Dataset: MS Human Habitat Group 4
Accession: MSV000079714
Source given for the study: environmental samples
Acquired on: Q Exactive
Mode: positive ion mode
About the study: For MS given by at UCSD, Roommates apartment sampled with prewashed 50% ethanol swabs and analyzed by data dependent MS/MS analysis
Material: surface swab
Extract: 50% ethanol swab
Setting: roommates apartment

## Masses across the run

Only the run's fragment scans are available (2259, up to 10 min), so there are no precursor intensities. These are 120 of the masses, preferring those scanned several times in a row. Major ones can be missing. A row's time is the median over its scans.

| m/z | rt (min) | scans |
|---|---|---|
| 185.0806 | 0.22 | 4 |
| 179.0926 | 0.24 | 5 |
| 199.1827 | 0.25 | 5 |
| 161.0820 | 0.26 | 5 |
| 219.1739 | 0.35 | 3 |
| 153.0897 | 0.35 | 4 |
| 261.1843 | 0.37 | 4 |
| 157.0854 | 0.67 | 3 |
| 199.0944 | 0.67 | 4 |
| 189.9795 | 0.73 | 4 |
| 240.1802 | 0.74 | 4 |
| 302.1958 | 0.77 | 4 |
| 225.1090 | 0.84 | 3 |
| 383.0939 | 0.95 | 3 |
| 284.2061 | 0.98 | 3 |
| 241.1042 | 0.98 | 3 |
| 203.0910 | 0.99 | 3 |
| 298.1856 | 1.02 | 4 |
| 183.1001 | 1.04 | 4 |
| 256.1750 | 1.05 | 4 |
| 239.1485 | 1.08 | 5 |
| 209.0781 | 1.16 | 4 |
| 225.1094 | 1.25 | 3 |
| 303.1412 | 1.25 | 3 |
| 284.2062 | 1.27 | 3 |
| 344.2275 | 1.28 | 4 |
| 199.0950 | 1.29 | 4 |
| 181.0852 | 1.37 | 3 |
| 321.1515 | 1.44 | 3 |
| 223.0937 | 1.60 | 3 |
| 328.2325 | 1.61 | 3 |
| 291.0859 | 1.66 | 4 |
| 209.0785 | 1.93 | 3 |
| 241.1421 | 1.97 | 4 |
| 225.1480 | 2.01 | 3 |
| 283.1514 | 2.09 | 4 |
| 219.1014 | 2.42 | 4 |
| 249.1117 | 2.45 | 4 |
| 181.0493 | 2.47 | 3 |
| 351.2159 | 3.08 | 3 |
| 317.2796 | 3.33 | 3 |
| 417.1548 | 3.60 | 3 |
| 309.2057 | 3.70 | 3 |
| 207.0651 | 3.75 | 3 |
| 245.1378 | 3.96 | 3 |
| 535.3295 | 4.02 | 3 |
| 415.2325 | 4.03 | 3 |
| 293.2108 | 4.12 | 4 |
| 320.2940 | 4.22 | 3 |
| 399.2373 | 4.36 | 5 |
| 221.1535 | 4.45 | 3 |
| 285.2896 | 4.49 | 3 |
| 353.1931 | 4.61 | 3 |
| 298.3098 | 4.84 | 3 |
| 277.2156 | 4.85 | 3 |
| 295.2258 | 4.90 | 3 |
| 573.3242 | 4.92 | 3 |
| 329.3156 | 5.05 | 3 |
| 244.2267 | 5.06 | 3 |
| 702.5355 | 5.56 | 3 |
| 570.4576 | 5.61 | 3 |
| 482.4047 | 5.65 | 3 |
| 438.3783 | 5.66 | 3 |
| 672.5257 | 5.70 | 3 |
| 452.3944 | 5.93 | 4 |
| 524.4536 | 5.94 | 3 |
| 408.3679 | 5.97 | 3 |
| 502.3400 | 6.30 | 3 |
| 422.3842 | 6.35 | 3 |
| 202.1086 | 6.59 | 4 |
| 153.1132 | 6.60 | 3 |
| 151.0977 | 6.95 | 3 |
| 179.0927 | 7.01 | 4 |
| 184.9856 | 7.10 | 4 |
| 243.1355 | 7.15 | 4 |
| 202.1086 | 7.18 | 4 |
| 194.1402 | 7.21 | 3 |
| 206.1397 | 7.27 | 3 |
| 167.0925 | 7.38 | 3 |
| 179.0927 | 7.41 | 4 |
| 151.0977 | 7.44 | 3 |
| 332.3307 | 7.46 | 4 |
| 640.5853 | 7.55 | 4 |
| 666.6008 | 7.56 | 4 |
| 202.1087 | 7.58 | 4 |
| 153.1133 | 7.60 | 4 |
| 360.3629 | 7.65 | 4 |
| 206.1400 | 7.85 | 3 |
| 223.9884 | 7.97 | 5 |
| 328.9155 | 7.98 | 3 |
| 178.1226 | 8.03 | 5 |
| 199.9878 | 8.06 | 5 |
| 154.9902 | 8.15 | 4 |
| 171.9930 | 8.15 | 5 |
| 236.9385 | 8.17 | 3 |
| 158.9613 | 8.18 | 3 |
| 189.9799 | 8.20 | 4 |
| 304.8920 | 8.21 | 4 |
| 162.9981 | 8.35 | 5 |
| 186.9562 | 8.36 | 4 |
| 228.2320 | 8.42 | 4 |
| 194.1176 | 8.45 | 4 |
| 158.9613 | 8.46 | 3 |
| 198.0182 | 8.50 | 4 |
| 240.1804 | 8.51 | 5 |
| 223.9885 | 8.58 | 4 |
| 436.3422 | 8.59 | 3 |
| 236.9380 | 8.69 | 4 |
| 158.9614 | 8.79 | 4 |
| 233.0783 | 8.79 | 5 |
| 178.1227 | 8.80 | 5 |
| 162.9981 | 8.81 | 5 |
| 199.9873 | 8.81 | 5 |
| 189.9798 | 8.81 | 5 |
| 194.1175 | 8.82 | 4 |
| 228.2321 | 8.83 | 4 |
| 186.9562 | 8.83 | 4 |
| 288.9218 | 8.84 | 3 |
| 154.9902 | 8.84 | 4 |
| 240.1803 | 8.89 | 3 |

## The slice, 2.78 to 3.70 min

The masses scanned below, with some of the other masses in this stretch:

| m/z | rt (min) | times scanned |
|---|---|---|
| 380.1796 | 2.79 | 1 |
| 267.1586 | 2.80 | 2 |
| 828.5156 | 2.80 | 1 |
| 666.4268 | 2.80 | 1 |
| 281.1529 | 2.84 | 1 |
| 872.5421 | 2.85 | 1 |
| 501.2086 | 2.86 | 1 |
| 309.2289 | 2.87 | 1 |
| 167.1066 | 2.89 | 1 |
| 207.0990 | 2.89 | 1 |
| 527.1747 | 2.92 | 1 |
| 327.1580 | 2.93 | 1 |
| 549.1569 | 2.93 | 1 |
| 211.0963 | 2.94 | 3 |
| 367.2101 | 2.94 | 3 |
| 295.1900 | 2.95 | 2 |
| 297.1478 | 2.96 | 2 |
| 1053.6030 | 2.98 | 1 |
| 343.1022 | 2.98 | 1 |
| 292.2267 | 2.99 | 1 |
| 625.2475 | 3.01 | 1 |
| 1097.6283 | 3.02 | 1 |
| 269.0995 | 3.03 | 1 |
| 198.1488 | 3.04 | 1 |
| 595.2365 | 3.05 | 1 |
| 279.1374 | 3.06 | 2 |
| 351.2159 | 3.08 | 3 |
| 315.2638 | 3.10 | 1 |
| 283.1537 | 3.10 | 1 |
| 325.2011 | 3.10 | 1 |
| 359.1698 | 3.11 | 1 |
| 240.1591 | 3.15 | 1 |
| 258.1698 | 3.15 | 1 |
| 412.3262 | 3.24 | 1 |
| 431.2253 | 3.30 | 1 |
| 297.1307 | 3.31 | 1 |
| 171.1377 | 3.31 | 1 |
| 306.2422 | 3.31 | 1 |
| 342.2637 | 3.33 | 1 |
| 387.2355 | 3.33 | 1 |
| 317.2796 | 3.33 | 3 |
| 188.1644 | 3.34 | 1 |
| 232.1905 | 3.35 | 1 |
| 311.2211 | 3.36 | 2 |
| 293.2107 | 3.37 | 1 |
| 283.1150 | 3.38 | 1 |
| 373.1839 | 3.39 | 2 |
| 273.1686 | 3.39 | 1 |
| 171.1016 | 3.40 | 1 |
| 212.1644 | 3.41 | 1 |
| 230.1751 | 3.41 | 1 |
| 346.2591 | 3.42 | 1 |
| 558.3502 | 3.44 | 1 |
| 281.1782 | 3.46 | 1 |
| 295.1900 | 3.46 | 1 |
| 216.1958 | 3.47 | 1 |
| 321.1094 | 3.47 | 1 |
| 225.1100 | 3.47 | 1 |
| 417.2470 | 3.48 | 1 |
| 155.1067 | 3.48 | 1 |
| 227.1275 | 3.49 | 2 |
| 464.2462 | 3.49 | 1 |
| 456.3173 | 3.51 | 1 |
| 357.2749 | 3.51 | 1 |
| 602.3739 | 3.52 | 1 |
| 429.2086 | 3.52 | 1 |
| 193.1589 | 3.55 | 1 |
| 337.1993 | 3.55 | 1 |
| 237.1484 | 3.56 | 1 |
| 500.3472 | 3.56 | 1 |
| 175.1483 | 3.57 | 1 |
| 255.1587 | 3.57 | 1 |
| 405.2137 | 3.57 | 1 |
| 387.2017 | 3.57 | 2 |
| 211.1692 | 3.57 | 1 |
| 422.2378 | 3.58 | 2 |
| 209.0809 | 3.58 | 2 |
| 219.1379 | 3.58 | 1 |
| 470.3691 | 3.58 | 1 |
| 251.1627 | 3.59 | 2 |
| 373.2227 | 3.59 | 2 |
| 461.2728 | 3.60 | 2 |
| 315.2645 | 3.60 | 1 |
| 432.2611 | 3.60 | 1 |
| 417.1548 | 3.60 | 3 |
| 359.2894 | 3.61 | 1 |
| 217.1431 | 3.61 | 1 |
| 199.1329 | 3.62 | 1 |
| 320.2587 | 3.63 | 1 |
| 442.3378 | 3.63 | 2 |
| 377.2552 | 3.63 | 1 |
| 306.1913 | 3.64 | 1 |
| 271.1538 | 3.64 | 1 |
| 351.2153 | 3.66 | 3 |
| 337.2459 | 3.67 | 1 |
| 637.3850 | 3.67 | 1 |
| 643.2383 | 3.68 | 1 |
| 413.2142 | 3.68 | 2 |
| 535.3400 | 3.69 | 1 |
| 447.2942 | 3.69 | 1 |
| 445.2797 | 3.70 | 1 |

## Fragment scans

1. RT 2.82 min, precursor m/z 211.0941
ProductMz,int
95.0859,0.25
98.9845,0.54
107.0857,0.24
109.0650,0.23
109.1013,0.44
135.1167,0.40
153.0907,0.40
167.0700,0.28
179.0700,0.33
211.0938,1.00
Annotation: Likely formula C9H16O4 ([M+Na]+, ion C9H16NaO4+). Likely class: Fatty Acyls. Another ion of the same compound would help confirm this.
Peaks: 95.0859 C7H11+ (loss of C2H5NaO4) | 107.0857 C8H11+ | 109.0650 C7H9O+ | 109.1013 C8H13+ (loss of CH3NaO4) | 153.0907 C9H13O2+ | 211.0938 precursor

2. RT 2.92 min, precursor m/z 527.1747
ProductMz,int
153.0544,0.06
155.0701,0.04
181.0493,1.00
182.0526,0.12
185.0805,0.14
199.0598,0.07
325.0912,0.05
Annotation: Tentatively COc1cc(C(=O)OCC2OC(Oc3cc(OC)c(OC)c(OC)c3)C(O)C(O)C2O)cc(OC)c1O or a related isomer (C24H30O13, [M+H]+).
Candidates for C24H30O13 [M+H]+, with the chance of each: 0.12 COc1cc(C(=O)OCC2OC(Oc3cc(OC)c(OC)c(OC)c3)C(O)C(O)C2O)cc(OC)c1O | 0.04 COc1cc(OC)c(OC2OC(COC(=O)c3cc(OC)c(O)c(OC)c3)C(O)C(O)C2O)c(OC)c1 (in silico) | 0.84 none of these
Peaks: 153.0544 C8H9O3+ | 155.0701 C8H11O3+ | 181.0493 C9H9O4+ | 185.0805 C9H13O4+ | 199.0598 C9H11O5+ | 325.0912 C15H17O8+

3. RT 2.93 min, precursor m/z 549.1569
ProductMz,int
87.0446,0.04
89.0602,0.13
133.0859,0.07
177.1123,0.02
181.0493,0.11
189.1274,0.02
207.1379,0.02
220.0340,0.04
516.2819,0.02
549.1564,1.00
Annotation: Elutes with scan 2, and the two masses fit one molecule, C24H30O13, as [M+H]+ there and [M+Na]+ here. Tentatively COc1cc(C(=O)OCC2OC(Oc3cc(OC)c(OC)c(OC)c3)C(O)C(O)C2O)cc(OC)c1O or a related isomer (C24H30O13, [M+Na]+).
Peaks: 87.0446 C4H7O2+ | 89.0602 C4H9O2+ | 133.0859 C6H13O3+ | 177.1123 C8H17O4+ | 181.0493 C9H9O4+ | 189.1274 C13H17O+ | 207.1379 C13H19O2+ | 220.0340 C9H9NaO5+• | 549.1564 precursor

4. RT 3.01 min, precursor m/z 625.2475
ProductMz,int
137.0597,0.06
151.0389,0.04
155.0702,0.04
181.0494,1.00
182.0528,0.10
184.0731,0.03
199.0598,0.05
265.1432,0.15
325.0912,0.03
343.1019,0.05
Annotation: Tentatively COc1cc(C(=O)OCC2OC(OC3CC4(C)COC(C)(C3)C4(O)C=CC(C)=CC(=O)O)C(O)C(O)C2O)cc(OC)c1O or a related isomer (C30H40O14, [M+H]+). Likely class: Tannins.
Peaks: 137.0597 C8H9O2+ | 155.0702 C8H11O3+ | 181.0494 C9H9O4+ | 199.0598 C9H11O5+ | 265.1432 C15H21O4+ | 343.1019 C15H19O9+

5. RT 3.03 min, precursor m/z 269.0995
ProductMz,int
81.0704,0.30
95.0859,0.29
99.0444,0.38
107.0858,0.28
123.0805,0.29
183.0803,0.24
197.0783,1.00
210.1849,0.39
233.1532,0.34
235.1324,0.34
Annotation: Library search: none. No confident formula. Small ions: 123.0805 C8H11O+, 107.0858 C8H11+, 99.0444 C5H7O2+, 95.0859 C7H11+, 81.0704 C6H9+.

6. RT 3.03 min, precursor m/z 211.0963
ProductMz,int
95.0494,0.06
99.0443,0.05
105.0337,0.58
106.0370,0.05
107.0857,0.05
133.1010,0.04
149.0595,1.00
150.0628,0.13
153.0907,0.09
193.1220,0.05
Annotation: [M+H]+ of C11H14O4, probably 2-(2-Hydroxyethoxy)ethyl benzoate, O=C(OCCOCCO)c1ccccc1.
Candidates for C11H14O4 [M+H]+, with the chance of each: 0.73 2-(2-Hydroxyethoxy)ethyl benzoate, O=C(OCCOCCO)c1ccccc1 | 0.27 none of these
Peaks: 95.0494 C6H7O+ (loss of C5H8O3) | 99.0443 C5H7O2+ (loss of C6H8O2) | 105.0337 C7H5O+ benzoyl | 107.0857 C8H11+ (loss of C3H4O4) | 149.0595 C9H9O2+ (piece *CCOC(=O)c1ccccc1) | 153.0907 C9H13O2+ (loss of C2H2O2)

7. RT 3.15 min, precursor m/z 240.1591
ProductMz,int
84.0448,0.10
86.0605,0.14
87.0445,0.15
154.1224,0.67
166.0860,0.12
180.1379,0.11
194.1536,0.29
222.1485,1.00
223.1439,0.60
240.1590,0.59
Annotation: Likely formula C13H21NO3 ([M+H]+, ion C13H22NO3+).
Peaks: 84.0448 C4H6NO+ (loss of C9H16O2) | 86.0605 C4H8NO+ (loss of C9H14O2) | 87.0445 C4H7O2+ (loss of C9H15NO) | 154.1224 C9H16NO+ (loss of C4H6O2) | 166.0860 C9H12NO2+ (loss of C4H10O) | 180.1379 C11H18NO+ (loss of C2H4O2) | 194.1536 C12H20NO+ (loss of CH2O2) | 222.1485 C13H20NO2+ (loss of H2O) | 240.1590 precursor

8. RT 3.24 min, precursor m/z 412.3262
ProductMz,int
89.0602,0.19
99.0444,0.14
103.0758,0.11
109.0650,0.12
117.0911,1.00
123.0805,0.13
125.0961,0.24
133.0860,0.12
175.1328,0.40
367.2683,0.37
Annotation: Tentative composition C20H46NO7+.
Candidates for C20H42O7 [M+NH4]+, with the chance of each: 0.21 CCOCC(C)OCC(C)OCC(C)OCC(C)OCC(C)OCC(C)O | 0.09 CCOC(C)COC(C)COC(C)COC(C)COC(C)COC(C)CO | 0.70 none of these
Peaks: 89.0602 C4H9O2+ | 99.0444 C5H7O2+ | 103.0758 C5H11O2+ | 109.0650 C7H9O+ | 117.0911 C6H13O2+ | 123.0805 C8H11O+ | 125.0961 C8H13O+ | 133.0860 C6H13O3+ | 175.1328 C9H19O3+ | 367.2683 C18H39O7+ (loss of C2H7N)

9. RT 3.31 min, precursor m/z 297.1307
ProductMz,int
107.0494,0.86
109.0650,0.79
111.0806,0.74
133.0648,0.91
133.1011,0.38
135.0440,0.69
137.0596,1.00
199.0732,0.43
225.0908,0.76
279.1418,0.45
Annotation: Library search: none. No confident formula. Small ions: 133.1011 C10H13+, 111.0806 C7H11O+, 109.0650 C7H9O+, 107.0494 C7H7O+.

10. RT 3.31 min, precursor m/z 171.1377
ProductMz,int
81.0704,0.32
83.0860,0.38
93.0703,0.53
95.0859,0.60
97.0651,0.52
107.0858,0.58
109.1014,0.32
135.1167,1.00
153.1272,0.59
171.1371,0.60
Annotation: Composition C10H19O2+; not identified further. Possibly formed in the source.
Peaks: 81.0704 C6H9+ (loss of C4H10O2) | 83.0860 C6H11+ (loss of C4H8O2) | 93.0703 C7H9+ | 95.0859 C7H11+ (loss of C3H8O2) | 97.0651 C6H9O+ (loss of C4H10O) | 107.0858 C8H11+ | 109.1014 C8H13+ (loss of C2H6O2) | 135.1167 C10H15+ (loss of 2 H2O) | 153.1272 C10H17O+ (loss of H2O) | 171.1371 precursor

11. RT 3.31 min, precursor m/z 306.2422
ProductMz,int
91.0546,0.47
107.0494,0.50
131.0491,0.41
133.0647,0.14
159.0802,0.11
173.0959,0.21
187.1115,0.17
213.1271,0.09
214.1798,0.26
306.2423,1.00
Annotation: Likely formula C19H32NO2 ([M]+, ion C19H32NO2+).
Candidates for C19H32NO2 [M]+, with the chance of each: 0.14 C[N+](C)(CCCCCCCCCC(=O)O)Cc1ccccc1 (in silico) | 0.86 none of these
Peaks: 91.0546 C7H7+ | 107.0494 C7H7O+ (loss of C12H25NO) | 131.0491 C9H7O+ | 133.0647 C9H9O+ (loss of C10H23NO) | 159.0802 C11H11O+ | 214.1798 C12H24NO2+ (loss of C7H8) | 306.2423 precursor

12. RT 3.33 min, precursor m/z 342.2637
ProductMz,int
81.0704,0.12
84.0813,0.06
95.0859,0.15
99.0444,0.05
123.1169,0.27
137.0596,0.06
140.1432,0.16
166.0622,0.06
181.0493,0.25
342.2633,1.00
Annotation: Tentative composition C19H36NO4+.
Peaks: 81.0704 C6H9+ | 84.0813 C5H10N+ | 95.0859 C7H11+ | 99.0444 C5H7O2+ | 123.1169 C9H15+ | 137.0596 C8H9O2+ | 140.1432 C9H18N+ | 166.0622 C9H10O3+• | 342.2633 precursor

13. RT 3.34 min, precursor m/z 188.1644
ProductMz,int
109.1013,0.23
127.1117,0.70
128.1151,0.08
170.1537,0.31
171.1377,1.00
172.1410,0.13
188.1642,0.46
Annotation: [M+H]+ of C10H21NO2; best candidate, uncertain: NAE 8:0, CCCCCCCC(=O)NCCO.
Candidates for C10H21NO2 [M+H]+, with the chance of each: 0.55 NAE 8:0, CCCCCCCC(=O)NCCO | 0.03 2-aminoethyl octanoate, CCCCCCCC(=O)OCCN (in silico) | 0.42 none of these
Peaks: 109.1013 C8H13+ | 127.1117 C8H15O+ (loss of C2H7NO) | 170.1537 C10H20NO+ (loss of H2O) | 171.1377 C10H19O2+ (loss of NH3) | 188.1642 precursor

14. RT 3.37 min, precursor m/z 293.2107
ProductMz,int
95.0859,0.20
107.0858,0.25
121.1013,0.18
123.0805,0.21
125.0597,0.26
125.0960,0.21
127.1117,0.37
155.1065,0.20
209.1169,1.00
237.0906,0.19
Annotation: Composition C18H29O3+; not identified further.
Peaks: 95.0859 C7H11+ (loss of C11H18O3) | 107.0858 C8H11+ (loss of C10H18O3) | 121.1013 C9H13+ (loss of C9H16O3) | 123.0805 C8H11O+ (loss of C10H18O2) | 125.0597 C7H9O2+ (loss of C11H20O) | 125.0960 C8H13O+ (loss of C10H16O2) | 127.1117 C8H15O+ (loss of C10H14O2) | 155.1065 C9H15O2+ (loss of C9H14O) | 209.1169 C12H17O3+ (loss of C6H12)

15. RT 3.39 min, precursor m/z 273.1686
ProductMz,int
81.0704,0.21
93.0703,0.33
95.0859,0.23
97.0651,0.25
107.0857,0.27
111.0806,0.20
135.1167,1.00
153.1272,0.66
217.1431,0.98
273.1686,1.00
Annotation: Likely formula C14H24O5 ([M+H]+, ion C14H25O5+).
Peaks: 81.0704 C6H9+ (loss of C8H16O5) | 93.0703 C7H9+ (loss of C7H16O5) | 95.0859 C7H11+ (loss of C7H14O5) | 97.0651 C6H9O+ (loss of C8H16O4) | 107.0857 C8H11+ (loss of C6H14O5) | 111.0806 C7H11O+ (loss of C7H14O4) | 135.1167 C10H15+ (loss of C4H10O5) | 153.1272 C10H17O+ (loss of C4H8O4) | 217.1431 C11H21O4+ (loss of C3H4O) | 273.1686 precursor

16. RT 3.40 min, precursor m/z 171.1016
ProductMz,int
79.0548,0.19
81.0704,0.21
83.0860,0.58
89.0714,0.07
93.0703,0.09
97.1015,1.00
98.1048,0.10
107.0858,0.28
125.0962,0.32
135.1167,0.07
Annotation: Composition C9H15O3+; not identified further.
Peaks: 79.0548 C6H7+ (loss of C3H8O3) | 81.0704 C6H9+ (loss of C3H6O3) | 83.0860 C6H11+ (loss of C3H4O3) | 93.0703 C7H9+ (loss of C2H6O3) | 97.1015 C7H13+ (loss of C2H2O3) | 107.0858 C8H11+ (loss of CH2O2 + H2O) | 125.0962 C8H13O+ (loss of CH2O2)

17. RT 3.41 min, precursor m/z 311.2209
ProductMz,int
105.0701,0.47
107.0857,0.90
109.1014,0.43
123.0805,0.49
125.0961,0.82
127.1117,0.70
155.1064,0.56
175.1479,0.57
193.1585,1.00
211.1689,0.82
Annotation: Composition C18H31O4+; not identified further.
Peaks: 105.0701 C8H9+ | 107.0857 C8H11+ | 109.1014 C8H13+ | 123.0805 C8H11O+ (loss of C10H20O3) | 125.0961 C8H13O+ (loss of C10H18O3) | 127.1117 C8H15O+ (loss of C10H16O3) | 155.1064 C9H15O2+ (loss of C9H16O2) | 175.1479 C13H19+ (loss of C5H12O4) | 193.1585 C13H21O+ (loss of C5H10O3) | 211.1689 C13H23O2+ (loss of C5H8O2)

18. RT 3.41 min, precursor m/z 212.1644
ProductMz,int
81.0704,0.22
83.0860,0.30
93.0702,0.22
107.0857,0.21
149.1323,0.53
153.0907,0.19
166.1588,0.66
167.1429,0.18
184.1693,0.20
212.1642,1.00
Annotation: Composition C12H22NO2+; not identified further.
Peaks: 81.0704 C6H9+ (loss of C6H13NO2) | 83.0860 C6H11+ (loss of C6H11NO2) | 93.0702 C7H9+ (loss of C5H13NO2) | 107.0857 C8H11+ (loss of C4H11NO2) | 149.1323 C11H17+ (loss of CH5NO2) | 153.0907 C9H13O2+ (loss of C3H9N) | 166.1588 C11H20N+ (loss of CH2O2) | 167.1429 C11H19O+ (loss of CH3NO) | 184.1693 C11H22NO+ (loss of CO) | 212.1642 precursor

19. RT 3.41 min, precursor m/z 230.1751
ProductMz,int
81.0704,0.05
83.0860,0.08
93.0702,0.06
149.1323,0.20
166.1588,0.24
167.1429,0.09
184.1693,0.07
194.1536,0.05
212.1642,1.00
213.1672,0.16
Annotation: Likely formula C12H23NO3 ([M+H]+, ion C12H24NO3+).
Candidates for C12H23NO3 [M+H]+, with the chance of each: 0.21 12-amino-12-oxododecanoic acid, NC(=O)CCCCCCCCCCC(=O)O (in silico) | 0.79 none of these
Peaks: 81.0704 C6H9+ (loss of C6H15NO3) | 83.0860 C6H11+ (loss of C6H13NO3) | 93.0702 C7H9+ | 149.1323 C11H17+ | 166.1588 C11H20N+ (loss of CH2O2 + H2O) | 167.1429 C11H19O+ (loss of CH5NO2) | 184.1693 C11H22NO+ (loss of CH2O2) | 194.1536 C12H20NO+ (loss of 2 H2O) | 212.1642 C12H22NO2+ (loss of H2O)

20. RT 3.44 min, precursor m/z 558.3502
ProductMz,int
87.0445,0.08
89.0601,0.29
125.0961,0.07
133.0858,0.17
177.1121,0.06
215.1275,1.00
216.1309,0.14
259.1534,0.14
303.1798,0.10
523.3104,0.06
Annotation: Likely formula C25H48O12 ([M+NH4]+, ion C25H52NO12+).
Candidates for C25H48O12 [M+NH4]+, with the chance of each: 0.09 O=C(O)CCCCCCCC(=O)OCCOCCOCCOCCOCCOCCOCCOCCO (in silico) | 0.04 O=C(CCCCCCCC(=O)OCCOCCOCCOCCO)OCCOCCOCCOCCO (in silico) | 0.87 none of these
Peaks: 87.0445 C4H7O2+ | 89.0601 C4H9O2+ | 125.0961 C8H13O+ | 133.0858 C6H13O3+ | 177.1121 C8H17O4+ | 215.1275 C11H19O4+ | 259.1534 C13H23O5+ | 303.1798 C15H27O6+ | 523.3104 C25H47O11+ (loss of H2O + NH3)

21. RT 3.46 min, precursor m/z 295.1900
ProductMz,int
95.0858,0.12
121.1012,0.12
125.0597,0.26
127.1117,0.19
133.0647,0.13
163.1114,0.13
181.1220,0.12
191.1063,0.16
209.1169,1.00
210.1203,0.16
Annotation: Likely formula C17H26O4 ([M+H]+, ion C17H27O4+).
Peaks: 95.0858 C7H11+ | 121.1012 C9H13+ (loss of C8H14O4) | 125.0597 C7H9O2+ (loss of C10H18O2) | 127.1117 C8H15O+ (loss of C9H12O3) | 133.0647 C9H9O+ (loss of C8H18O3) | 163.1114 C11H15O+ (loss of C6H12O3) | 181.1220 C11H17O2+ (loss of C6H10O2) | 191.1063 C12H15O2+ (loss of C5H12O2) | 209.1169 C12H17O3+ (loss of C5H10O)

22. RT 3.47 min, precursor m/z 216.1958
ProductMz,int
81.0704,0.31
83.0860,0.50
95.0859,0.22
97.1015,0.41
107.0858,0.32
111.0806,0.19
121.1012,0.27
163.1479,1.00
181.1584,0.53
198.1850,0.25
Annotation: Composition C12H26NO2+; not identified further.
Peaks: 81.0704 C6H9+ | 83.0860 C6H11+ (loss of C6H15NO2) | 95.0859 C7H11+ | 97.1015 C7H13+ (loss of C5H13NO2) | 107.0858 C8H11+ | 111.0806 C7H11O+ | 121.1012 C9H13+ | 163.1479 C12H19+ (loss of 2 H2O + NH3) | 181.1584 C12H21O+ (loss of H2O + NH3) | 198.1850 C12H24NO+ (loss of H2O)

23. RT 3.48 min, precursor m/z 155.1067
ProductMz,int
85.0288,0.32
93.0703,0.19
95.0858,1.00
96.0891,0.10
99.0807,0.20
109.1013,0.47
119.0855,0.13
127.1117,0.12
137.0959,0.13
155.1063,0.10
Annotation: Composition C9H15O2+; not identified further.
Peaks: 85.0288 C4H5O2+ (loss of C5H10) | 93.0703 C7H9+ (loss of C2H6O2) | 95.0858 C7H11+ (loss of C2H4O2) | 99.0807 C6H11O+ (loss of C3H4O) | 109.1013 C8H13+ (loss of CH2O2) | 119.0855 C9H11+ (loss of 2 H2O) | 127.1117 C8H15O+ (loss of CO) | 137.0959 C9H13O+ (loss of H2O) | 155.1063 precursor

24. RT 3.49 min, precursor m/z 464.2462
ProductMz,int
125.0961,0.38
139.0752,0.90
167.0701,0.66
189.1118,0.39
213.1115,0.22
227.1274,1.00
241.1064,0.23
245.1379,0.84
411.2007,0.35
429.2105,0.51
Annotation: Tentative composition C21H38NO10+.
Peaks: 125.0961 C8H13O+ | 139.0752 C8H11O2+ | 167.0701 C9H11O3+ | 189.1118 C9H17O4+ | 213.1115 C11H17O4+ | 227.1274 C12H19O4+ | 245.1379 C12H21O5+ | 411.2007 C21H31O8+ (loss of 2 H2O + NH3)

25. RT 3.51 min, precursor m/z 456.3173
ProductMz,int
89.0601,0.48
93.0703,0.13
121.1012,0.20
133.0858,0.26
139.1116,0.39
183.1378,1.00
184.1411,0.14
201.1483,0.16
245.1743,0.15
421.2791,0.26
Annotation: Likely formula C21H42O9 ([M+NH4]+, ion C21H46NO9+).
Candidates for C21H42O9 [M+NH4]+, with the chance of each: 0.07 O=C(CCCCCCCCO)OCCOCCOCCOCCOCCOCCO (in silico) | 0.03 O=C(O)CCCCCCCCOCCOCCOCCOCCOCCOCCO (in silico) | 0.90 none of these
Peaks: 89.0601 C4H9O2+ | 93.0703 C7H9+ | 121.1012 C9H13+ | 133.0858 C6H13O3+ | 139.1116 C9H15O+ | 183.1378 C11H19O2+ | 201.1483 C11H21O3+ | 245.1743 C13H25O4+ | 421.2791 C21H41O8+ (loss of H2O + NH3)

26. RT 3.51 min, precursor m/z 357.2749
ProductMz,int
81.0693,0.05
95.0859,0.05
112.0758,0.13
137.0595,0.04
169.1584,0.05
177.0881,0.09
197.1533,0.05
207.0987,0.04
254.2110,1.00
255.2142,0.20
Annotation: Tentative composition C19H37N2O4+.
Candidates for C19H36N2O4 [M+H]+, with the chance of each: 0.11 CCCCCCCC(=O)CCCC(=O)NCCC[N+](C)(C)CC(=O)[O-] (in silico) | 0.89 none of these
Peaks: 81.0693 C6H9+ | 95.0859 C7H11+ | 112.0758 C6H10NO+ | 169.1584 C11H21O+ (loss of C8H16N2O3) | 177.0881 C6H13N2O4+ (loss of C13H24) | 197.1533 C12H21O2+ (loss of C7H16N2O2) | 254.2110 C15H28NO2+ (loss of C4H9NO2)

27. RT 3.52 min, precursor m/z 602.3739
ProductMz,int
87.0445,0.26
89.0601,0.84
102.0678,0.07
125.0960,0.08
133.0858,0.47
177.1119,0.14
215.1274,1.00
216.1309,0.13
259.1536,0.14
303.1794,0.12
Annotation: Likely formula C27H52O13 ([M+NH4]+, ion C27H56NO13+).
Candidates for C27H52O13 [M+NH4]+, with the chance of each: 0.15 O=C(O)CCCCCCCC(=O)OCCOCCOCCOCCOCCOCCOCCOCCOCCO (in silico) | 0.07 O=C(CCCCCCCC(=O)OCCOCCOCCOCCOCCO)OCCOCCOCCOCCO (in silico) | 0.78 none of these
Peaks: 87.0445 C4H7O2+ | 89.0601 C4H9O2+ | 125.0960 C8H13O+ | 133.0858 C6H13O3+ | 177.1119 C8H17O4+ | 215.1274 C11H19O4+ | 259.1536 C13H23O5+

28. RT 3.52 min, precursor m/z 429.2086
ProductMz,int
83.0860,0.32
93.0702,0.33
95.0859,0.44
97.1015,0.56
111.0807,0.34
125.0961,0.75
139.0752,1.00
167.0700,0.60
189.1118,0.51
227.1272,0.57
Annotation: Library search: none. Candidate ion formulas, none certain: C19H34NaO9+ 0.42; C25H33O4S+ 0.36. Small ions: 125.0961 C8H13O+, 111.0807 C7H11O+, 97.1015 C7H13+, 95.0859 C7H11+, 93.0702 C7H9+, 83.0860 C6H11+.

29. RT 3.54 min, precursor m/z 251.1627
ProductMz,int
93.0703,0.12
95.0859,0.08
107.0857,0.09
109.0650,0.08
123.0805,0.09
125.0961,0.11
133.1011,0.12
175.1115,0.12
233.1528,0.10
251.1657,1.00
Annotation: Composition C15H23O3+; not identified further.
Peaks: 93.0703 C7H9+ (loss of C8H14O3) | 95.0859 C7H11+ (loss of C8H12O3) | 107.0857 C8H11+ (loss of C7H12O3) | 109.0650 C7H9O+ (loss of C8H14O2) | 123.0805 C8H11O+ (loss of C7H12O2) | 125.0961 C8H13O+ (loss of C7H10O2) | 133.1011 C10H13+ (loss of C5H10O3) | 175.1115 C12H15O+ (loss of C3H8O2) | 251.1657 precursor

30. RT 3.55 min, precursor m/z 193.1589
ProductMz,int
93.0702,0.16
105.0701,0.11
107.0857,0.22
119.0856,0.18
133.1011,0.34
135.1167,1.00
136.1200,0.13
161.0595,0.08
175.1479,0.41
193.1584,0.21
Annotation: Likely formula C13H20O ([M+H]+, ion C13H21O+).
Candidates for C13H20O [M+H]+, with the chance of each: 0.08 Ionone, CC(=O)C=CC1C(C)=CCCC1(C)C | 0.05 1-(3-methyl-6-prop-1-en-2-ylcyclohex-2-en-1-yl)propan-2-one, C=C(C)C1CCC(C)=CC1CC(C)=O | 0.04 pseudoionone, CC(=O)C=CC=C(C)CCC=C(C)C | 0.83 none of these
Peaks: 93.0702 C7H9+ (loss of C6H12O) | 105.0701 C8H9+ (loss of C5H12O) | 107.0857 C8H11+ (loss of C5H10O) | 119.0856 C9H11+ (loss of C4H10O) | 133.1011 C10H13+ (loss of C3H8O) | 135.1167 C10H15+ (loss of C3H6O) | 175.1479 C13H19+ (loss of H2O) | 193.1584 precursor

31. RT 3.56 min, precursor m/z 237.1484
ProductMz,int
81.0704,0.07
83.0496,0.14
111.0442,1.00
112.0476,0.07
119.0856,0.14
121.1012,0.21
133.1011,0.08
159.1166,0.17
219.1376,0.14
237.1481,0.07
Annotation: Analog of 7-methylidene-10-oxo-4-propan-2-ylundec-5-enoic acid (C=C(C=CC(CCC(=O)O)C(C)C)CCC(C)=O); mass difference -16.0313, -CH4. That gives C14H20O3 ([M+H]+). Treat the relationship as a lead only.
Peaks: 81.0704 C6H9+ (loss of C8H12O3) | 111.0442 C6H7O2+ (loss of C8H14O) | 119.0856 C9H11+ (loss of C5H10O3) | 121.1012 C9H13+ (loss of C5H8O3) | 133.1011 C10H13+ (loss of C4H8O3) | 159.1166 C12H15+ (loss of C2H6O3) | 219.1376 C14H19O2+ (loss of H2O) | 237.1481 precursor

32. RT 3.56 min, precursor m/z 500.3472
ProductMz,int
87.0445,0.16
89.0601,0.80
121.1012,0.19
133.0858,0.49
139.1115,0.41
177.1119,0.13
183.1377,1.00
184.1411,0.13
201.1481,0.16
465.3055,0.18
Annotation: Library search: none. No confident formula. Small ions: 133.0858 C6H13O3+, 121.1012 C9H13+, 89.0601 C4H9O2+, 87.0445 C4H7O2+.

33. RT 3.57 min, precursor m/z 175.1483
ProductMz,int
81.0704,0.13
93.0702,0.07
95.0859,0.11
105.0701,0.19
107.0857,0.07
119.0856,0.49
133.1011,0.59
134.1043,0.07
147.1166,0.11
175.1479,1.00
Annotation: Comes out with scan 30, and together they fit one molecule, C13H20O, as [M+H]+ there and [M+H-H2O]+ here. The ion is then C13H19+.
Candidates for C13H20O [M+H-H2O]+, with the chance of each: 0.12 2,5,5-trimethyl-1,3,6,7-tetrahydronaphthalen-2-ol, CC1(O)CC=C2C(=CCCC2(C)C)C1 | 0.03 CC1=CC2=CC(O)CC(C)(C)C2CC1 (in silico) | 0.85 none of these
Peaks: 81.0704 C6H9+ (loss of C7H10) | 93.0702 C7H9+ (loss of C6H10) | 95.0859 C7H11+ (loss of C6H8) | 105.0701 C8H9+ (loss of C5H10) | 107.0857 C8H11+ (loss of C5H8) | 119.0856 C9H11+ (loss of C4H8) | 133.1011 C10H13+ (loss of C3H6) | 147.1166 C11H15+ (loss of C2H4) | 175.1479 precursor

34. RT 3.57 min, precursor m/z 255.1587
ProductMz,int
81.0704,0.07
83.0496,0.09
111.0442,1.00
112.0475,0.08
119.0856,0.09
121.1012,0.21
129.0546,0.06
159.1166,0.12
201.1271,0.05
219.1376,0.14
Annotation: Likely formula C14H22O4 ([M+H]+, ion C14H23O4+).
Peaks: 81.0704 C6H9+ (loss of C8H14O4) | 83.0496 C5H7O+ (loss of C9H16O3) | 111.0442 C6H7O2+ (loss of C8H16O2) | 119.0856 C9H11+ (loss of C5H12O4) | 121.1012 C9H13+ (loss of C5H10O4) | 129.0546 C6H9O3+ (loss of C8H14O) | 159.1166 C12H15+ | 201.1271 C14H17O+ (loss of 3 H2O) | 219.1376 C14H19O2+ (loss of 2 H2O)

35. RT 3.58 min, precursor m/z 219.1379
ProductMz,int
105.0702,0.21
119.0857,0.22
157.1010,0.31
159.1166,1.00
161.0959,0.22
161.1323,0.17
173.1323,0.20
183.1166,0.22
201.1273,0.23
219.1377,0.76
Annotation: Elutes with scan 31, and the two masses fit one molecule, C14H20O3, as [M+H]+ there and [M+H-H2O]+ here. The ion is then C14H19O2+.
Peaks: 105.0702 C8H9+ (loss of C6H10O2) | 119.0857 C9H11+ (loss of C5H8O2) | 157.1010 C12H13+ (loss of C2H6O2) | 159.1166 C12H15+ (loss of C2H4O2) | 161.0959 C11H13O+ (loss of C3H6O) | 161.1323 C12H17+ (loss of C2H2O2) | 173.1323 C13H17+ (loss of CH2O2) | 183.1166 C14H15+ (loss of 2 H2O) | 201.1273 C14H17O+ (loss of H2O) | 219.1377 precursor

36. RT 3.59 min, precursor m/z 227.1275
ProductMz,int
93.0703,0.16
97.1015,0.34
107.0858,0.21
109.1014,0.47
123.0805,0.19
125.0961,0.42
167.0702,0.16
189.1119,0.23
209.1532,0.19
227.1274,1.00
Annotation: Composition C12H19O4+; not identified further.
Peaks: 93.0703 C7H9+ (loss of C5H10O4) | 97.1015 C7H13+ (loss of C5H6O4) | 107.0858 C8H11+ (loss of C4H8O4) | 109.1014 C8H13+ (loss of C4H6O4) | 123.0805 C8H11O+ (loss of C4H8O3) | 125.0961 C8H13O+ (loss of C4H6O3) | 167.0702 C9H11O3+ (loss of C3H8O) | 189.1119 C9H17O4+ (loss of C3H2) | 227.1274 precursor

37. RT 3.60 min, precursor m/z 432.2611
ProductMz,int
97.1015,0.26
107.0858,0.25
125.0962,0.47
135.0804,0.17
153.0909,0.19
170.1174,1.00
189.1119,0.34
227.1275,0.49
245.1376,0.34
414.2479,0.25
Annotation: Likely formula C21H37NO8 ([M+H]+, ion C21H38NO8+).
Peaks: 97.1015 C7H13+ | 107.0858 C8H11+ | 125.0962 C8H13O+ | 135.0804 C9H11O+ | 153.0909 C9H13O2+ | 170.1174 C9H16NO2+ | 189.1119 C9H17O4+ | 227.1275 C12H19O4+ | 414.2479 C21H36NO7+ (loss of H2O)

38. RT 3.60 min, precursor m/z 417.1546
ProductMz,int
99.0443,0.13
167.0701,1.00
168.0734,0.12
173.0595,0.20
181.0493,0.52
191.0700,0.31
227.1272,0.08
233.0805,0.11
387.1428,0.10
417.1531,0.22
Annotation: Composition C22H25O8+; not identified further. Likely class: Furanoid lignans.
Peaks: 99.0443 C5H7O2+ | 167.0701 C9H11O3+ | 173.0595 C11H9O2+ | 181.0493 C9H9O4+ | 191.0700 C11H11O3+ | 227.1272 C12H19O4+ (loss of C10H6O4) | 233.0805 C13H13O4+ (loss of C9H12O4) | 417.1531 precursor

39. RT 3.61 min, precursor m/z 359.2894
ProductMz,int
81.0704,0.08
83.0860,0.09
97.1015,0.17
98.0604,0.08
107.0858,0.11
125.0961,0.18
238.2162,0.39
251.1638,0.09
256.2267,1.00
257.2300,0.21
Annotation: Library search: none. Candidate ion formulas, none certain: C19H39N2O4+ 0.37. Small ions: 125.0961 C8H13O+, 107.0858 C8H11+, 98.0604 C5H8NO+, 97.1015 C7H13+, 83.0860 C6H11+, 81.0704 C6H9+.

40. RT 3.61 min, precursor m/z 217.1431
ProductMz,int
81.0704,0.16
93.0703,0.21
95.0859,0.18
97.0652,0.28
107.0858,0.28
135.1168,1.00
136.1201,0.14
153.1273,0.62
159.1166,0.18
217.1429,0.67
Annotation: Composition C11H21O4+; not identified further.
Peaks: 81.0704 C6H9+ (loss of C5H12O4) | 93.0703 C7H9+ | 95.0859 C7H11+ (loss of C4H10O4) | 97.0652 C6H9O+ (loss of C5H12O3) | 107.0858 C8H11+ | 135.1168 C10H15+ | 153.1273 C10H17O+ (loss of CH2O2 + H2O) | 217.1429 precursor

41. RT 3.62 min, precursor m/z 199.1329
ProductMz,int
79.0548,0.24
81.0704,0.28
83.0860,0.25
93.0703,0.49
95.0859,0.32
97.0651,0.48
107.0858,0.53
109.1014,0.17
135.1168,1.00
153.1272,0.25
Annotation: Composition C11H19O3+; not identified further.
Peaks: 79.0548 C6H7+ (loss of C5H12O3) | 81.0704 C6H9+ (loss of C5H10O3) | 83.0860 C6H11+ (loss of C5H8O3) | 93.0703 C7H9+ (loss of C4H10O3) | 95.0859 C7H11+ (loss of C4H8O3) | 97.0651 C6H9O+ (loss of C5H10O2) | 107.0858 C8H11+ (loss of C3H8O3) | 109.1014 C8H13+ (loss of C3H6O3) | 135.1168 C10H15+ (loss of CH2O2 + H2O) | 153.1272 C10H17O+ (loss of CH2O2)

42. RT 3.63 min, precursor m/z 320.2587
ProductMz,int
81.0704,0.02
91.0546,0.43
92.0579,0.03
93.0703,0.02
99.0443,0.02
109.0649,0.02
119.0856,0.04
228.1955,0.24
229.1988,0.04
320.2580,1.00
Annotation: Likely formula C20H34NO2 ([M]+, ion C20H34NO2+).
Candidates for C20H34NO2 [M]+, with the chance of each: 0.21 C[N+](C)(CCCCCCCCCCC(=O)O)Cc1ccccc1 (in silico) | 0.79 none of these
Peaks: 81.0704 C6H9+ | 91.0546 C7H7+ | 93.0703 C7H9+ | 99.0443 C5H7O2+ | 109.0649 C7H9O+ | 119.0856 C9H11+ | 228.1955 C13H26NO2+ (loss of C7H8) | 320.2580 precursor

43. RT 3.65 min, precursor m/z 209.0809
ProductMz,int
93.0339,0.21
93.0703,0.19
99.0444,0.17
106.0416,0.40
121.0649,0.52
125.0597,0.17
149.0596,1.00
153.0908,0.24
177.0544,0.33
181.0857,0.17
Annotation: Composition C11H13O4+; not identified further.
Peaks: 93.0339 C6H5O+ (loss of C5H8O3) | 93.0703 C7H9+ (loss of C4H4O4) | 99.0444 C5H7O2+ (loss of C6H6O2) | 106.0416 C7H6O+• | 121.0649 C8H9O+ (loss of C3H4O3) | 125.0597 C7H9O2+ (loss of C4H4O2) | 149.0596 C9H9O2+ (loss of C2H4O2) | 153.0908 C9H13O2+ (loss of C2O2) | 177.0544 C10H9O3+ (loss of CH4O) | 181.0857 C10H13O3+ (loss of CO)

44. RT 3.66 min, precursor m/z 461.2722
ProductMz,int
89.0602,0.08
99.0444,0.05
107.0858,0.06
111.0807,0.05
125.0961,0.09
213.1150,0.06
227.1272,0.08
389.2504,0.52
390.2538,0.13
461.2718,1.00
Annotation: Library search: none. No confident formula. Small ions: 125.0961 C8H13O+, 111.0807 C7H11O+, 107.0858 C8H11+, 99.0444 C5H7O2+, 89.0602 C4H9O2+.

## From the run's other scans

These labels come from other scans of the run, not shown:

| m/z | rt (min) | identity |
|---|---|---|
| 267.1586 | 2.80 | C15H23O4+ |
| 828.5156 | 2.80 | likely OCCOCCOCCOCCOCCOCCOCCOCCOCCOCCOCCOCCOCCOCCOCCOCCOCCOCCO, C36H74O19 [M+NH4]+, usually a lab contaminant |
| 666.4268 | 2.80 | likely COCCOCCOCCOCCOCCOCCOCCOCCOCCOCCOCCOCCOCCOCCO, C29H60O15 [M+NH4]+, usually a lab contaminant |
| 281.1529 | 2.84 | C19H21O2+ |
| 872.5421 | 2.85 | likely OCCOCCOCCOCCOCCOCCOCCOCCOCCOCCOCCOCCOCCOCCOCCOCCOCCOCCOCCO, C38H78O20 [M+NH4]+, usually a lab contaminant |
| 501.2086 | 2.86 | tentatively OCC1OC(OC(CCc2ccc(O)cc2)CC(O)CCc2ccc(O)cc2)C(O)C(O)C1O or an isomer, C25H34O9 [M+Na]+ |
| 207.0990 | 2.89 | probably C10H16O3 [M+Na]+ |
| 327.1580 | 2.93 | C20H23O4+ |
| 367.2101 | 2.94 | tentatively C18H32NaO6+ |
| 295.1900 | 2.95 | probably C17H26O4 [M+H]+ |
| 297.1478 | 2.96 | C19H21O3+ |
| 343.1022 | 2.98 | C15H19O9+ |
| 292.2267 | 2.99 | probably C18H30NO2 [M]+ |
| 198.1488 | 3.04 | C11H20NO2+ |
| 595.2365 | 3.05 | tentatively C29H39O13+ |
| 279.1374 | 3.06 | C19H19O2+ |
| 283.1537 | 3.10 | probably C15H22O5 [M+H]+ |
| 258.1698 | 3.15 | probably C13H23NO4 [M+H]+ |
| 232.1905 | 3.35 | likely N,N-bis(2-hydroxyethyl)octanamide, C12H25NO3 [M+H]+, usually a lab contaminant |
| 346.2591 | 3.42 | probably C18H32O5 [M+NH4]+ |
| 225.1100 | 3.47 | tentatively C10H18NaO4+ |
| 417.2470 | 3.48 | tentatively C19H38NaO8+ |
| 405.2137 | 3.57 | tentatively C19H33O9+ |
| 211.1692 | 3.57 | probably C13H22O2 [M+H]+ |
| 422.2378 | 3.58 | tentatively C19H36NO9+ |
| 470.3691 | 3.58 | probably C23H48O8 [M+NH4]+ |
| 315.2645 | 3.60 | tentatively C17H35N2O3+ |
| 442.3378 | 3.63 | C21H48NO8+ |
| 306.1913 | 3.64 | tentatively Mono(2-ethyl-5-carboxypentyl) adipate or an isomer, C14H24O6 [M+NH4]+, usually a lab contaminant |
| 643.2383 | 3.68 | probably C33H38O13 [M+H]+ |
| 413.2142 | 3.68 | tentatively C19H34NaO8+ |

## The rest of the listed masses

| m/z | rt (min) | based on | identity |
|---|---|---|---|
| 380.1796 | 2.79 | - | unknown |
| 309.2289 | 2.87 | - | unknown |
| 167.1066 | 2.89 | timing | probably [M+H-H2O]+ of the molecule that gives 207.0990 (C10H16O3) |
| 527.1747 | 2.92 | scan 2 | tentatively COc1cc(C(=O)OCC2OC(Oc3cc(OC)c(OC)c(OC)c3)C(O)C(O)C2O)cc(OC)c1O or an isomer, C24H30O13 [M+H]+ |
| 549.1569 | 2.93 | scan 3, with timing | probably [M+Na]+ of the molecule that gives 527.1747 (C24H30O13) |
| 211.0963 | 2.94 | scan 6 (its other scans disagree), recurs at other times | likely 2-(2-Hydroxyethoxy)ethyl benzoate, C11H14O4 [M+H]+, usually a lab contaminant (perhaps background, or a peak's tail) |
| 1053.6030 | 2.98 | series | likely an ethoxylated polymer, one of a series with steps of C2H4O |
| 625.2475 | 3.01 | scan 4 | tentatively COc1cc(C(=O)OCC2OC(OC3CC4(C)COC(C)(C3)C4(O)C=CC(C)=CC(=O)O)C(O)C(O)C2O)cc(OC)c1O or an isomer, C30H40O14 [M+H]+ |
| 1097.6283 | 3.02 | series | likely an ethoxylated polymer, one of a series with steps of C2H4O |
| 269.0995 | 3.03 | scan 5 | unknown |
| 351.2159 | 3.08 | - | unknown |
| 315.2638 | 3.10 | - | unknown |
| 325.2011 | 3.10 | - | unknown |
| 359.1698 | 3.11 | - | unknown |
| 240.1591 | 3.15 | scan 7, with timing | probably [M+H-H2O]+ of the molecule that gives 258.1698 (C13H23NO4) |
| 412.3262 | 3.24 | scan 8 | tentatively C20H46NO7+ |
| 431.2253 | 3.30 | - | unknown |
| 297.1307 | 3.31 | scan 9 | unknown |
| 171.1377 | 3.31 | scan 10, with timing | probably [M+H-NH3]+ of the molecule that gives 188.1644 (tentatively NAE 8:0) |
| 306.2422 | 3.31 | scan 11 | probably C19H32NO2 [M]+ |
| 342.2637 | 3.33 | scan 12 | tentatively C19H36NO4+ |
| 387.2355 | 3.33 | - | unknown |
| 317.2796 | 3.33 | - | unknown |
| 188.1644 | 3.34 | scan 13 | tentatively NAE 8:0, C10H21NO2 [M+H]+ |
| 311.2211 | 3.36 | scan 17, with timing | probably [M+H-H2O]+ of the molecule that gives 346.2591 (C18H32O5) |
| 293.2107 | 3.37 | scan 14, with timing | probably [M+H-2H2O]+ of the molecule that gives 346.2591 (C18H32O5) |
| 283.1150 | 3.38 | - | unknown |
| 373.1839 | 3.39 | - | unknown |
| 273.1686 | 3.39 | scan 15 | probably C14H24O5 [M+H]+ |
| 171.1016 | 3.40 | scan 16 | C9H15O3+ |
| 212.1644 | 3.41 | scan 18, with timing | probably [M+H-H2O]+ of the molecule that gives 230.1751 (C12H23NO3) |
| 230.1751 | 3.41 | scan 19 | probably C12H23NO3 [M+H]+ |
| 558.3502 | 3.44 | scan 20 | probably C25H48O12 [M+NH4]+ |
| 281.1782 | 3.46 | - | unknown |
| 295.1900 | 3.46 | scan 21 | probably C17H26O4 [M+H]+ |
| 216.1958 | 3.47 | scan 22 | C12H26NO2+ |
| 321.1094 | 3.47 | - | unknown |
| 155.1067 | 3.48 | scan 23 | C9H15O2+ |
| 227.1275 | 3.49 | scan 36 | C12H19O4+ |
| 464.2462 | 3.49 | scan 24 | tentatively C21H38NO10+ |
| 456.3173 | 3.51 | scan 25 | probably C21H42O9 [M+NH4]+ |
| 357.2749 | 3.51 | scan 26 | tentatively C19H37N2O4+ |
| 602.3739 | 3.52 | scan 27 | probably C27H52O13 [M+NH4]+ |
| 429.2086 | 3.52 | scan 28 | unknown |
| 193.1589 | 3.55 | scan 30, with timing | probably [M+H-H2O]+ of the molecule that gives 211.1692 (C13H22O2) |
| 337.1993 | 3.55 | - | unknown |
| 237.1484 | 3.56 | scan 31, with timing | probably [M+H-H2O]+ of the molecule that gives 255.1587 (C14H22O4) |
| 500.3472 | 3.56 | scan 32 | unknown |
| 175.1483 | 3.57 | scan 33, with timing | probably [M+H-2H2O]+ of the molecule that gives 211.1692 (C13H22O2) |
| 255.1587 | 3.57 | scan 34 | probably C14H22O4 [M+H]+ |
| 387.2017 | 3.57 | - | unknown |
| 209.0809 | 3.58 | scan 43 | C11H13O4+ |
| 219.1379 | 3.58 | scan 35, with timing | probably [M+H-2H2O]+ of the molecule that gives 255.1587 (C14H22O4) |
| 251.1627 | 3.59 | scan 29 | C15H23O3+ |
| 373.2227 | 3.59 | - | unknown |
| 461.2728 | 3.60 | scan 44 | unknown |
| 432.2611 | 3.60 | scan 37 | probably C21H37NO8 [M+H]+ |
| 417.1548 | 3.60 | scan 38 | C22H25O8+ |
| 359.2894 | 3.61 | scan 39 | unknown |
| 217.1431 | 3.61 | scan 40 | C11H21O4+ |
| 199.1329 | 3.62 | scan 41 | C11H19O3+ |
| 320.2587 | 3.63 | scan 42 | probably C20H34NO2 [M]+ |
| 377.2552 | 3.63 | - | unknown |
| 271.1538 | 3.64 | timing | probably [M+H-H2O]+ of the molecule that gives 306.1913 (tentatively Mono(2-ethyl-5-carboxypentyl) adipate or an isomer), usually a lab contaminant |
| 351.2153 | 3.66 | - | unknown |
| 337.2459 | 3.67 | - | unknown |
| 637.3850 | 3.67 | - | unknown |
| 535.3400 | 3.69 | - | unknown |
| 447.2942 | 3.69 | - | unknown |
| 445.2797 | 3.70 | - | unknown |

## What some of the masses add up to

- At 2.89 min, 2 masses probably come from one molecule, C10H16O3: 207.0990 [M+Na]+ and 167.1066 [M+H-H2O]+.
- At 2.92 min, 2 masses probably come from one molecule, tentatively COc1cc(C(=O)OCC2OC(Oc3cc(OC)c(OC)c(OC)c3)C(O)C(O)C2O)cc(OC)c1O or an isomer (C24H30O13): 527.1747 [M+H]+ and 549.1569 [M+Na]+.
- At 3.15 min, 2 masses probably come from one molecule, C13H23NO4: 258.1698 [M+H]+ and 240.1591 [M+H-H2O]+.
- At 3.34 min, 2 masses probably come from one molecule, tentatively NAE 8:0 (C10H21NO2): 188.1644 [M+H]+ and 171.1377 [M+H-NH3]+.
- At 3.41 min, 2 masses probably come from one molecule, C12H23NO3: 230.1751 [M+H]+ and 212.1644 [M+H-H2O]+.
- At 3.42 min, 3 masses probably come from one molecule, C18H32O5: 346.2591 [M+NH4]+, 311.2211 [M+H-H2O]+ and 293.2107 [M+H-2H2O]+.
- At 3.57 min, 3 masses probably come from one molecule, C14H22O4: 255.1587 [M+H]+, 237.1484 [M+H-H2O]+ and 219.1379 [M+H-2H2O]+.
- At 3.57 min, 3 masses probably come from one molecule, C13H22O2: 211.1692 [M+H]+, 193.1589 [M+H-H2O]+ and 175.1483 [M+H-2H2O]+.
- At 3.64 min, 2 masses probably come from one molecule, tentatively Mono(2-ethyl-5-carboxypentyl) adipate or an isomer (C14H24O6), usually a lab contaminant: 306.1913 [M+NH4]+ and 271.1538 [M+H-H2O]+.